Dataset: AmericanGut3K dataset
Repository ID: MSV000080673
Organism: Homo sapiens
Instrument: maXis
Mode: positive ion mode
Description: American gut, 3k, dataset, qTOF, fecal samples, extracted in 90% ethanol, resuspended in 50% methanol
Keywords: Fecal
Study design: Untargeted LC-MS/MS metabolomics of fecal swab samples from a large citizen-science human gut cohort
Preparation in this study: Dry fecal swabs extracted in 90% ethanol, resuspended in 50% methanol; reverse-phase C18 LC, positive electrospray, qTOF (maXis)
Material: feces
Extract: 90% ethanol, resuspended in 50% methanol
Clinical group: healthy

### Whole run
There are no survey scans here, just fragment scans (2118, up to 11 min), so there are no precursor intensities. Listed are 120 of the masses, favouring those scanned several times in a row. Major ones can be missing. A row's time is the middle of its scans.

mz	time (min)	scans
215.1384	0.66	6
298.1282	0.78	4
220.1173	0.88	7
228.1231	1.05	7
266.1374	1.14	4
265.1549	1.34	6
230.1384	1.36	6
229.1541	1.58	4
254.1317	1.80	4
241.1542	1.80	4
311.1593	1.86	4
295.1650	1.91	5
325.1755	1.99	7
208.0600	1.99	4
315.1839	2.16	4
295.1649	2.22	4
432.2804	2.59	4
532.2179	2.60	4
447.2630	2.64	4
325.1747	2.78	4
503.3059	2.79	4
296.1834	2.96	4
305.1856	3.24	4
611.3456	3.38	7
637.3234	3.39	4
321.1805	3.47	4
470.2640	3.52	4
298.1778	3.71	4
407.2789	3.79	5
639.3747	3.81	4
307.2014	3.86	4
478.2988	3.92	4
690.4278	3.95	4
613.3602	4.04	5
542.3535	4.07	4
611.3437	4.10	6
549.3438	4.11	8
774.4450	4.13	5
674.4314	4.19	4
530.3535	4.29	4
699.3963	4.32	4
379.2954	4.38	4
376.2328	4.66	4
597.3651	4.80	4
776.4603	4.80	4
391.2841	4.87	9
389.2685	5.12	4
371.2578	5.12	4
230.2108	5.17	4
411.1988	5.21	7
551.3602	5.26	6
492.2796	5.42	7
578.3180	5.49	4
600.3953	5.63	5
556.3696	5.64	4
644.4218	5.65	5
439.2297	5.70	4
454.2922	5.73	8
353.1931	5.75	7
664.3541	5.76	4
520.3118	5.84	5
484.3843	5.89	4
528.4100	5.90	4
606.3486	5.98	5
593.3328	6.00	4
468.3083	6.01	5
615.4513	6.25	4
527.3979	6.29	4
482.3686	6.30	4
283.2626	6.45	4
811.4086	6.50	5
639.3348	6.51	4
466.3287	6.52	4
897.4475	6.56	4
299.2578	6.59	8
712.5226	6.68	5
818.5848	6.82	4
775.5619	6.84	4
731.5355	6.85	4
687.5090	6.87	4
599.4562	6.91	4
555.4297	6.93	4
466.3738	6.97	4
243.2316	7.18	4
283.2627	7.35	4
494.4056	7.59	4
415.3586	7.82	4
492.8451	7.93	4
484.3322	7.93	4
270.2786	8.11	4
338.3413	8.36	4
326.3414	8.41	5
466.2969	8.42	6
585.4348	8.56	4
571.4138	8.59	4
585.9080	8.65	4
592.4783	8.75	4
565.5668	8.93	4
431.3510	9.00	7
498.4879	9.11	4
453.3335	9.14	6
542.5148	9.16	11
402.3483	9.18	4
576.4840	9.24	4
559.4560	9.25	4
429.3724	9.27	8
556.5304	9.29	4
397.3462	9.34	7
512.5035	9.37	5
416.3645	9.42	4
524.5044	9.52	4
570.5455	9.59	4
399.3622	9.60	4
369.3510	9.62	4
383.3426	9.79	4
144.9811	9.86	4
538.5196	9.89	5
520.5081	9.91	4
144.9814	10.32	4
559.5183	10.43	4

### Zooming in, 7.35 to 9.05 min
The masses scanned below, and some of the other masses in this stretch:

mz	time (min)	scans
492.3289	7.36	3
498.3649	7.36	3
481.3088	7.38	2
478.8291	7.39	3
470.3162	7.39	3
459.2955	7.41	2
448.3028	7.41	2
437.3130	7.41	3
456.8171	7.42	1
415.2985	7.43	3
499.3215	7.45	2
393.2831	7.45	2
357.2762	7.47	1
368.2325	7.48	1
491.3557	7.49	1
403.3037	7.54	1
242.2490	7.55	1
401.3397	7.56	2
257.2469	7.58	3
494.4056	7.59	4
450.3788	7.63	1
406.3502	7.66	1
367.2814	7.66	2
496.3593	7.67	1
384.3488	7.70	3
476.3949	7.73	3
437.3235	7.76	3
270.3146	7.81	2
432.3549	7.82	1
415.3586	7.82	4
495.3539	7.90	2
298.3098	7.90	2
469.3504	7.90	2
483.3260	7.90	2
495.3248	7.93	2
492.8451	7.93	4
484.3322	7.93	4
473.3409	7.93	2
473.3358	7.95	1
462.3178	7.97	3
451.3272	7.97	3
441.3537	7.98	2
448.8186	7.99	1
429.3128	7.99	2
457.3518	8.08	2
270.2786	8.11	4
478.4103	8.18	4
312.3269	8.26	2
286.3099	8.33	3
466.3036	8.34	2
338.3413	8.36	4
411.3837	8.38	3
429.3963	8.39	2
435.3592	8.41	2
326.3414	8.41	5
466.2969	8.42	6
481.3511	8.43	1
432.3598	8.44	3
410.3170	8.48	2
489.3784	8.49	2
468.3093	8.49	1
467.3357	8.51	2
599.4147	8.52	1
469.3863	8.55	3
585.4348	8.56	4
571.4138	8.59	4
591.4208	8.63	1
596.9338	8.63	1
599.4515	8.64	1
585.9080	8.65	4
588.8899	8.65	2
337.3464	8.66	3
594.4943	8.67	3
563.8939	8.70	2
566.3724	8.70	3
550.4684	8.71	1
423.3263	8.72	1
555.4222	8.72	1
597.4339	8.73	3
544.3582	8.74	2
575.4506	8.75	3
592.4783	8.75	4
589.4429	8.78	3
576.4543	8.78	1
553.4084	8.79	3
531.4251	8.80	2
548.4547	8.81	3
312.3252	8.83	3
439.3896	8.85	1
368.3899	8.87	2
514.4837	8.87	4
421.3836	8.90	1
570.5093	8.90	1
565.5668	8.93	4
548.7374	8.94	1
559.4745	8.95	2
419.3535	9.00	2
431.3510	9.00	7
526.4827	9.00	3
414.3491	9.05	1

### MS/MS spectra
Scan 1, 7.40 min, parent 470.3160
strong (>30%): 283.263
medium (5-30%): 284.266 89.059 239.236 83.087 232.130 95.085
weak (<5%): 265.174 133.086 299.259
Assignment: Fragments with one fitting formula: 95.085 C7H11+, 89.059 C4H9O2+.

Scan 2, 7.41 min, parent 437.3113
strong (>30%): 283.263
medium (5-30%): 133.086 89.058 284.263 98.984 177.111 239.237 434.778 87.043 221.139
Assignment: Tentative formulas, best first: C22H45O8+, score 0.42. Fragments with one fitting formula: 133.086 C6H13O3+, 89.058 C4H9O2+, 87.043 C4H7O2+.

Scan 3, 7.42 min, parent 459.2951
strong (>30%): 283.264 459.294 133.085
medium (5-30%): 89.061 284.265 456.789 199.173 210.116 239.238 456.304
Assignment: Best ion formula, uncertain: C24H43O8+. A better scan would help confirm this.

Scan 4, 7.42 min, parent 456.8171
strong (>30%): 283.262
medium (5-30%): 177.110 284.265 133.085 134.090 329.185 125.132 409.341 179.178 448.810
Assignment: Fragments with one fitting formula: 125.132 C9H17+.

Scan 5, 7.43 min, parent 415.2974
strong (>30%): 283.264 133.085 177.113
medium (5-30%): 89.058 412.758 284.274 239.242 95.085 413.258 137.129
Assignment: Fragments with one fitting formula: 95.085 C7H11+, 89.058 C4H9O2+.

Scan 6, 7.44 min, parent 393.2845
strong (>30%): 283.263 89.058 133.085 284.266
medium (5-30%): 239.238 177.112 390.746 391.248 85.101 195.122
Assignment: Tentative formulas, best first: C20H41O7+, score 0.54. Top candidate: [M+H]+ of C20H40O7. Assuming C20H41O7+: fragments: 283.263 C18H35O2+, 195.122 C8H19O5+, 177.112 C8H17O4+, 133.085 C6H13O3+, 89.058 C4H9O2+, 85.101 C6H13+.

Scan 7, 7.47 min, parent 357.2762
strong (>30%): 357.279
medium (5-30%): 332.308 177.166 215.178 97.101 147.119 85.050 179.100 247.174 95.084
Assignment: Best ion formula, uncertain: C24H37O2+. A better scan would help confirm this.

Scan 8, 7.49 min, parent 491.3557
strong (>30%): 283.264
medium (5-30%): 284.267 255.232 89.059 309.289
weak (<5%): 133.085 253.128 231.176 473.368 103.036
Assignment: The ion is C26H51O8+. A better scan would help confirm this.

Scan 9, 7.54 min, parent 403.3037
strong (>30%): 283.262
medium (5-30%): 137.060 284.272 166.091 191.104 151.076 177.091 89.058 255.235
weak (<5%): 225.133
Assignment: Best ion formula, uncertain: C22H43O6+. A better scan would help confirm this. (p = 0.85).
Possible structures (probability):
- Span 40, CCCCCCCCCCCCCCCC(=O)OCC(O)C1OCC(O)C1O as [M+H]+ 0.14
- 2-[2-(2-hexadecanoyloxyethoxy)ethoxy]acetic acid, CCCCCCCCCCCCCCCC(=O)OCCOCCOCC(=O)O as [M+H]+ 0.05
- 2,3,4,5,6-pentahydroxyhexyl hexadecanoate, CCCCCCCCCCCCCCCC(=O)OCC(O)C(O)C(O)C(O)CO as [M+H-H2O]+ 0.03
- not listed 0.78
Peak assignments:
- 137.060 = C8H9O2+
- 177.091 = C11H13O2+
- 225.133 = C9H21O6+
- 283.262 = C18H35O2+

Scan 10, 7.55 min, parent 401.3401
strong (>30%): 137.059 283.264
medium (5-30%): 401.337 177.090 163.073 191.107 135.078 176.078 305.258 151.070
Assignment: Likely formula C27H44O2 ([M+H]+, ion C27H45O2+). A better scan would help confirm this. (p = 0.76).
Possible structures for C27H44O2 [M+H]+ (probability):
- 2,8-dimethyl-2-(4,8,12-trimethyltridecyl)chromen-6-ol, Cc1cc(O)cc2c1OC(C)(CCCC(C)CCCC(C)CCCC(C)C)C=C2 0.11
- CC(=CCCC(C)CCCC1(C)CCc2cc(O)cc(C)c2O1)CCCC(C)C 0.10
- CC(=CCCC1(C)CCc2cc(O)cc(C)c2O1)CCCC(C)CCCC(C)C 0.07
- CC(C)=CCCC(C)CCCC(C)CCCC1(C)CCc2cc(O)cc(C)c2O1 0.04
- not listed 0.68
Peak assignments:
- 137.059 = C8H9O2+
- 177.090 = C11H13O2+
- 191.107 = C12H15O2+
- 401.337 = precursor

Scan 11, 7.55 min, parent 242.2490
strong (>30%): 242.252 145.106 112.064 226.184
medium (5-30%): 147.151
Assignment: Best ion formula, uncertain: C15H32NO+. A better scan would help confirm this.

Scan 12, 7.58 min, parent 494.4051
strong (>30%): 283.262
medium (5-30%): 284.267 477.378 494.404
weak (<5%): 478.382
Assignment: The ion is C26H56NO7+. Much of the strong signal is not assigned to this ion.

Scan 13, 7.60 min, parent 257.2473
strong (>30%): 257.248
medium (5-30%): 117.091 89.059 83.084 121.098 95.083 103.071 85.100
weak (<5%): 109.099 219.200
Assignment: The ion is C16H33O2+.

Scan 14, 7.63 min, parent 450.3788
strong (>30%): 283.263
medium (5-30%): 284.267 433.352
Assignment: The ion is C24H52NO6+. Much of the strong signal is not assigned to this ion.

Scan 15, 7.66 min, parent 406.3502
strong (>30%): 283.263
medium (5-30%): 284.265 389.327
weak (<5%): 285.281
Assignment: Best ion formula, uncertain: C22H48NO5+. A better scan would help confirm this. Much of the strong signal is not assigned to this ion.

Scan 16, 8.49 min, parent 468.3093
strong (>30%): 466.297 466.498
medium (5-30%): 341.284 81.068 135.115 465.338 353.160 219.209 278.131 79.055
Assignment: Unknown.

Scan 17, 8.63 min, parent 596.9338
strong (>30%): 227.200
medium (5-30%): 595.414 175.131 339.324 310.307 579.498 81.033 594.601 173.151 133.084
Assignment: Not annotated.

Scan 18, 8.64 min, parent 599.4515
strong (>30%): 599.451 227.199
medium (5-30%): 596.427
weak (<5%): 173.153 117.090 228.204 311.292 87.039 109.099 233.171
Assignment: Best ion formula, uncertain: C32H64NaO8+. A better scan would help confirm this. (p = 0.75).
Peak assignments:
- 117.090 = C6H13O2+
- 173.153 = C10H21O2+
- 227.199 = C14H27O2+
- 311.292 = C20H39O2+
- 599.451 = precursor

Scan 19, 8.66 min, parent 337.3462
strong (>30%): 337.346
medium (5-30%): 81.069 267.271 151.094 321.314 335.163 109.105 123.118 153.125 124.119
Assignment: Best ion formula, uncertain: C23H45O+. A better scan would help confirm this.

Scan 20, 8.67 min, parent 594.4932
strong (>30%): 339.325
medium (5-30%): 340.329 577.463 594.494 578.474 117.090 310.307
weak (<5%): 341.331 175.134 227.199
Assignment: Likely formula C32H64O8 ([M+NH4]+, ion C32H68NO8+). Much of the strong signal is not assigned to this ion.

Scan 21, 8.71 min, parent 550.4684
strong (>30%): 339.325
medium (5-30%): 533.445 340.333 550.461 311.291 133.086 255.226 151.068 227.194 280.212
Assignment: Best ion formula, uncertain: C30H64NO7+. A better scan would help confirm this. Much of the strong signal is not assigned to this ion.

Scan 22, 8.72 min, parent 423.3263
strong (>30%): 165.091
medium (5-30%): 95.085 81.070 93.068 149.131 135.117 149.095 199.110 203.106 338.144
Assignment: Best ion formula, uncertain: C29H43O2+.

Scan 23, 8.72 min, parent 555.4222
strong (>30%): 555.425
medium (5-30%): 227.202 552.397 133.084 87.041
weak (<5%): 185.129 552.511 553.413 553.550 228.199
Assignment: The ion is C30H60NaO7+. A better scan would help confirm this.

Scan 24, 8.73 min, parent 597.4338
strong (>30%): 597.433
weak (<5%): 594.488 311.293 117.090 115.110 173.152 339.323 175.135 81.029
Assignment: Best ion formula, uncertain: C32H62NaO8+. This ion alone may not settle the call. (p = 0.71).
Peak assignments:
- 115.110 = C7H15O+
- 117.090 = C6H13O2+
- 311.293 = C20H39O2+
- 339.323 = C22H43O2+
- 597.433 = precursor

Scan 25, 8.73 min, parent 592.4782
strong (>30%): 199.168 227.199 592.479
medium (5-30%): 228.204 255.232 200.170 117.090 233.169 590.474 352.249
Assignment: Best ion formula, uncertain: C32H66NO8+. This ion alone may not settle the call. (p = 0.83).
Peak assignments:
- 117.090 = C6H13O2+
- 199.168 = C12H23O2+
- 227.199 = C14H27O2+
- 255.232 = C16H31O2+

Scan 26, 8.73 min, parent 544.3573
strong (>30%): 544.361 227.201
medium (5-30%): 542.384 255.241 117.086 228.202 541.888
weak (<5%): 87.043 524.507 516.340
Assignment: Fragments with one fitting formula: 87.043 C4H7O2+.

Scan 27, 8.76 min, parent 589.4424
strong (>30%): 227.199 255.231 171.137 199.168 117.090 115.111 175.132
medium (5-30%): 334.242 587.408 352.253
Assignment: Best ion formula, uncertain: C36H61O6+. A better scan would help confirm this. (p = 0.76).
Peak assignments:
- 115.111 = C7H15O+
- 117.090 = C6H13O2+
- 171.137 = C10H19O2+
- 175.132 = C9H19O3+
- 199.168 = C12H23O2+
- 227.199 = C14H27O2+
- 255.231 = C16H31O2+

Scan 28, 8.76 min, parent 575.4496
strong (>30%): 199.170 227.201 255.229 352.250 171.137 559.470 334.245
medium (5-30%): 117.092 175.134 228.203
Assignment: The ion is C32H63O8+. A better scan would help confirm this.

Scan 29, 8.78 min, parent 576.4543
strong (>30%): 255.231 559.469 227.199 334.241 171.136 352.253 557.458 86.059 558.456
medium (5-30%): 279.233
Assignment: Fragments with one fitting formula: 86.059 C4H8NO+.

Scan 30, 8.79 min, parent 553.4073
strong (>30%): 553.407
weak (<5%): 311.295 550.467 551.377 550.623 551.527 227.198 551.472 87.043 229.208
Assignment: The ion is C30H58NaO7+. This ion alone may not settle the call.

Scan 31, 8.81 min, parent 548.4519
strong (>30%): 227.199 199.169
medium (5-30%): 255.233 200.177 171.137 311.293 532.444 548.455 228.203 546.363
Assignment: Tentatively CCCCCCCCCCCC(=O)OCCOCCOCCOCCOC(=O)CCCCCCCCC or a related isomer (C30H58O7, [M+NH4]+). (p = 0.52).
Peak assignments:
- 171.137 = C10H19O2+
- 199.169 = C12H23O2+
- 227.199 = C14H27O2+
- 311.293 = C20H39O2+
- 548.455 = precursor

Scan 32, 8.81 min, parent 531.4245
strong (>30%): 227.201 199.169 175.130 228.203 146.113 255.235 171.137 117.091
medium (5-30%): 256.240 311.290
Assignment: Elutes with scan 31, and the two masses fit one molecule, C30H58O7, as [M+NH4]+ there and [M+H]+ here. That would make the ion C30H59O7+.

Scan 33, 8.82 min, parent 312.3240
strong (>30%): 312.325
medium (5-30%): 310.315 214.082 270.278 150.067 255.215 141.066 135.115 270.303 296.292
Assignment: Best ion formula, uncertain: C20H42NO+. A better scan would help confirm this.

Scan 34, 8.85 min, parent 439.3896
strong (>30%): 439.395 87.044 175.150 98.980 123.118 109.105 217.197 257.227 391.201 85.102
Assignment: Fragments with one fitting formula: 87.044 C4H7O2+.

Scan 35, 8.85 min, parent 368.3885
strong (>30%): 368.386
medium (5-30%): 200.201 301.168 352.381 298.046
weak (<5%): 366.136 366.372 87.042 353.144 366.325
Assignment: Best ion formula, uncertain: C24H50NO+.

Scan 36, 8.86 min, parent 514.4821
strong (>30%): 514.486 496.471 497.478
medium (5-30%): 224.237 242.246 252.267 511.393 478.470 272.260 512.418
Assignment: Tentative formulas, best first: C31H64NO4+, score 0.94. Top candidate: [M+H]+ of C31H63NO4. Assuming C31H64NO4+: assigned ions: 496.471 C31H62NO3+, 252.267 C17H34N+, 242.246 C15H32NO+, 224.237 C15H30N+. Precursor loses H2O to 496.471.

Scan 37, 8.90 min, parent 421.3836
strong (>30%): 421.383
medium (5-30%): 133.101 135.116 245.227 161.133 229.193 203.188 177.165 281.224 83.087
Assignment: Best ion formula, uncertain: C31H49+. A better scan would help confirm this.

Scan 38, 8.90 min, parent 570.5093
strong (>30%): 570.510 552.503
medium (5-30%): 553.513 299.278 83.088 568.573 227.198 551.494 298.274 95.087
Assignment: The ion is C34H68NO5+. A better scan would help confirm this.

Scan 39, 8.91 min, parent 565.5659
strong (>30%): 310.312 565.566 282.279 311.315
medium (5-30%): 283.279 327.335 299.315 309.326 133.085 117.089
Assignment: The ion is C36H73N2O2+. A better scan would help confirm this.

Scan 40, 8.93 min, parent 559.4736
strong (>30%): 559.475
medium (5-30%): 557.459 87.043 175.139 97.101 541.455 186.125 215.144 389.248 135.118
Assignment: Fragments with one fitting formula: 97.101 C7H13+, 87.043 C4H7O2+.

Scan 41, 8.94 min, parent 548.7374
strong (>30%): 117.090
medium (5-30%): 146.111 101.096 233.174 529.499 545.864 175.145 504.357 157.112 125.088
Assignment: Fragments with one fitting formula: 101.096 C6H13O+.

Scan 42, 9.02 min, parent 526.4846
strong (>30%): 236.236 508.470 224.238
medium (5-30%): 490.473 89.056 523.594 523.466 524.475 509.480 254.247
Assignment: The ion is C32H64NO4+. (p = 0.94).
Peak assignments:
- 236.236 = C16H30N+
- 254.247 = C16H32NO+
- 508.470 = C32H62NO3+

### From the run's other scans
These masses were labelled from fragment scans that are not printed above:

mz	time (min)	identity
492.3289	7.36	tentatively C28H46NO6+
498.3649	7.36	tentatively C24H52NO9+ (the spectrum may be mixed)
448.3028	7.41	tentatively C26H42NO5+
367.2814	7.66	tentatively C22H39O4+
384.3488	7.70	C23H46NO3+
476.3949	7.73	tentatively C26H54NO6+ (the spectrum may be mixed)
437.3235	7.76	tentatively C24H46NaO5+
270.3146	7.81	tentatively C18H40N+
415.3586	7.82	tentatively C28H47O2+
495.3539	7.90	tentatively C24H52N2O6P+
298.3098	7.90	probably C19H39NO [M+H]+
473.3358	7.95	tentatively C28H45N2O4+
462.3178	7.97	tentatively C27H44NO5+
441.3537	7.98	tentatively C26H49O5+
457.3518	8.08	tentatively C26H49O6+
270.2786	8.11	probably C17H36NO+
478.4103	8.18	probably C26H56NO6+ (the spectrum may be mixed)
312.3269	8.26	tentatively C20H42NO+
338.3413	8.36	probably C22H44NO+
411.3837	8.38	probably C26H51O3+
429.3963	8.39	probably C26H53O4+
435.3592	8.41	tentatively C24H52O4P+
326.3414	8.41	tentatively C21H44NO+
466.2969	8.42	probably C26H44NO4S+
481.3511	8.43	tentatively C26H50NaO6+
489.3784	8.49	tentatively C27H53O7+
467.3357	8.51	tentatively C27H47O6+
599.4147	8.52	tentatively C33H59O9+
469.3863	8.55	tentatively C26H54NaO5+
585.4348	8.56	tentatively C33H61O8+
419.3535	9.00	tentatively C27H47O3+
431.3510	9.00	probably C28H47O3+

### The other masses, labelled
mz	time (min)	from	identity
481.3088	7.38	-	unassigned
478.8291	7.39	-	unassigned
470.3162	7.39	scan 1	unassigned
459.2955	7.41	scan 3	tentatively C24H43O8+
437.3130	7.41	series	probably an ethoxylated polymer, in a series 44.026 Da apart in neutral mass
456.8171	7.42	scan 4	unassigned
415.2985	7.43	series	probably an ethoxylated polymer, in a series 44.026 Da apart in neutral mass
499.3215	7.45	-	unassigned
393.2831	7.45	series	probably an ethoxylated polymer, in a series 44.026 Da apart in neutral mass
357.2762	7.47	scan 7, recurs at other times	tentatively C24H37O2+ (perhaps background, or a peak's tail)
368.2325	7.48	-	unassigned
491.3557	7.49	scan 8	probably C26H51O8+
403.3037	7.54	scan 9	tentatively C22H43O6+
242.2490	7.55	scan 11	tentatively C15H32NO+
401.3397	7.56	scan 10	probably C27H44O2 [M+H]+
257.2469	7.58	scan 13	probably C16H33O2+
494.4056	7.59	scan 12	probably C26H56NO7+ (the spectrum may be mixed)
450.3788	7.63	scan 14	probably C24H52NO6+ (the spectrum may be mixed)
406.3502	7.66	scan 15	tentatively C22H48NO5+ (the spectrum may be mixed)
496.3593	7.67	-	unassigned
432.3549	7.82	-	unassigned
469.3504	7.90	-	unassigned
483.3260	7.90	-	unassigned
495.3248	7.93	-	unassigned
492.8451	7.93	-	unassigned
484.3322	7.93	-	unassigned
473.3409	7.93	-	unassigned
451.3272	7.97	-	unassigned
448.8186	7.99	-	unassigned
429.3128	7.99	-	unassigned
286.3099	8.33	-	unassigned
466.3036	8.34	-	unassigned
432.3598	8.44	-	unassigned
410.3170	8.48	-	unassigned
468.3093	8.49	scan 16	unassigned
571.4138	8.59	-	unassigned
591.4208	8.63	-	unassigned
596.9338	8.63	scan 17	unassigned
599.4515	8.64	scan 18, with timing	probably [M+Na]+ of the molecule that gives 594.4943 (C32H64O8)
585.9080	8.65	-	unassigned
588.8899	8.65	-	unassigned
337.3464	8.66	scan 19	tentatively C23H45O+
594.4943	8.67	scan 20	probably C32H64O8 [M+NH4]+ (the spectrum may be mixed)
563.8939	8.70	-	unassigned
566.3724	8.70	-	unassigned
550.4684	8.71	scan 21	tentatively C30H64NO7+ (the spectrum may be mixed)
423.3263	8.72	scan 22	tentatively C29H43O2+
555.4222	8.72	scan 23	probably C30H60NaO7+
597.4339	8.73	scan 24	tentatively C32H62NaO8+
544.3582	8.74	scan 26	unassigned
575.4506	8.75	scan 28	probably C32H63O8+
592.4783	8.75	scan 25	tentatively C32H66NO8+
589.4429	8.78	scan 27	tentatively C36H61O6+
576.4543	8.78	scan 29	unassigned
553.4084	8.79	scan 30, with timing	probably [M+Na]+ of the molecule that gives 548.4547 (tentatively CCCCCCCCCCCC(=O)OCCOCCOCCOCCOC(=O)CCCCCCCCC or an isomer), usually a lab contaminant
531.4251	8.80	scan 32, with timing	probably [M+H]+ of the molecule that gives 548.4547 (tentatively CCCCCCCCCCCC(=O)OCCOCCOCCOCCOC(=O)CCCCCCCCC or an isomer), usually a lab contaminant
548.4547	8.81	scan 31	tentatively CCCCCCCCCCCC(=O)OCCOCCOCCOCCOC(=O)CCCCCCCCC or an isomer, C30H58O7 [M+NH4]+, usually a lab contaminant
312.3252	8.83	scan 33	tentatively C20H42NO+
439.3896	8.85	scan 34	unassigned
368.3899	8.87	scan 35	tentatively C24H50NO+
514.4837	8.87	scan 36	unassigned
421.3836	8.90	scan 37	tentatively C31H49+
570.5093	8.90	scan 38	probably C34H68NO5+
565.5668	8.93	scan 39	probably C36H73N2O2+
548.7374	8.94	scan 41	unassigned
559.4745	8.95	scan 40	unassigned
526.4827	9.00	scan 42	C32H64NO4+
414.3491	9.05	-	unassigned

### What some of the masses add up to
- At 8.67 min, 2 masses probably come from one molecule, C32H64O8: 594.4943 [M+NH4]+ and 599.4515 [M+Na]+.
- At 8.81 min, 3 masses probably come from one molecule, tentatively CCCCCCCCCCCC(=O)OCCOCCOCCOCCOC(=O)CCCCCCCCC or an isomer (C30H58O7), usually a lab contaminant: 548.4547 [M+NH4]+, 531.4251 [M+H]+ and 553.4084 [M+Na]+.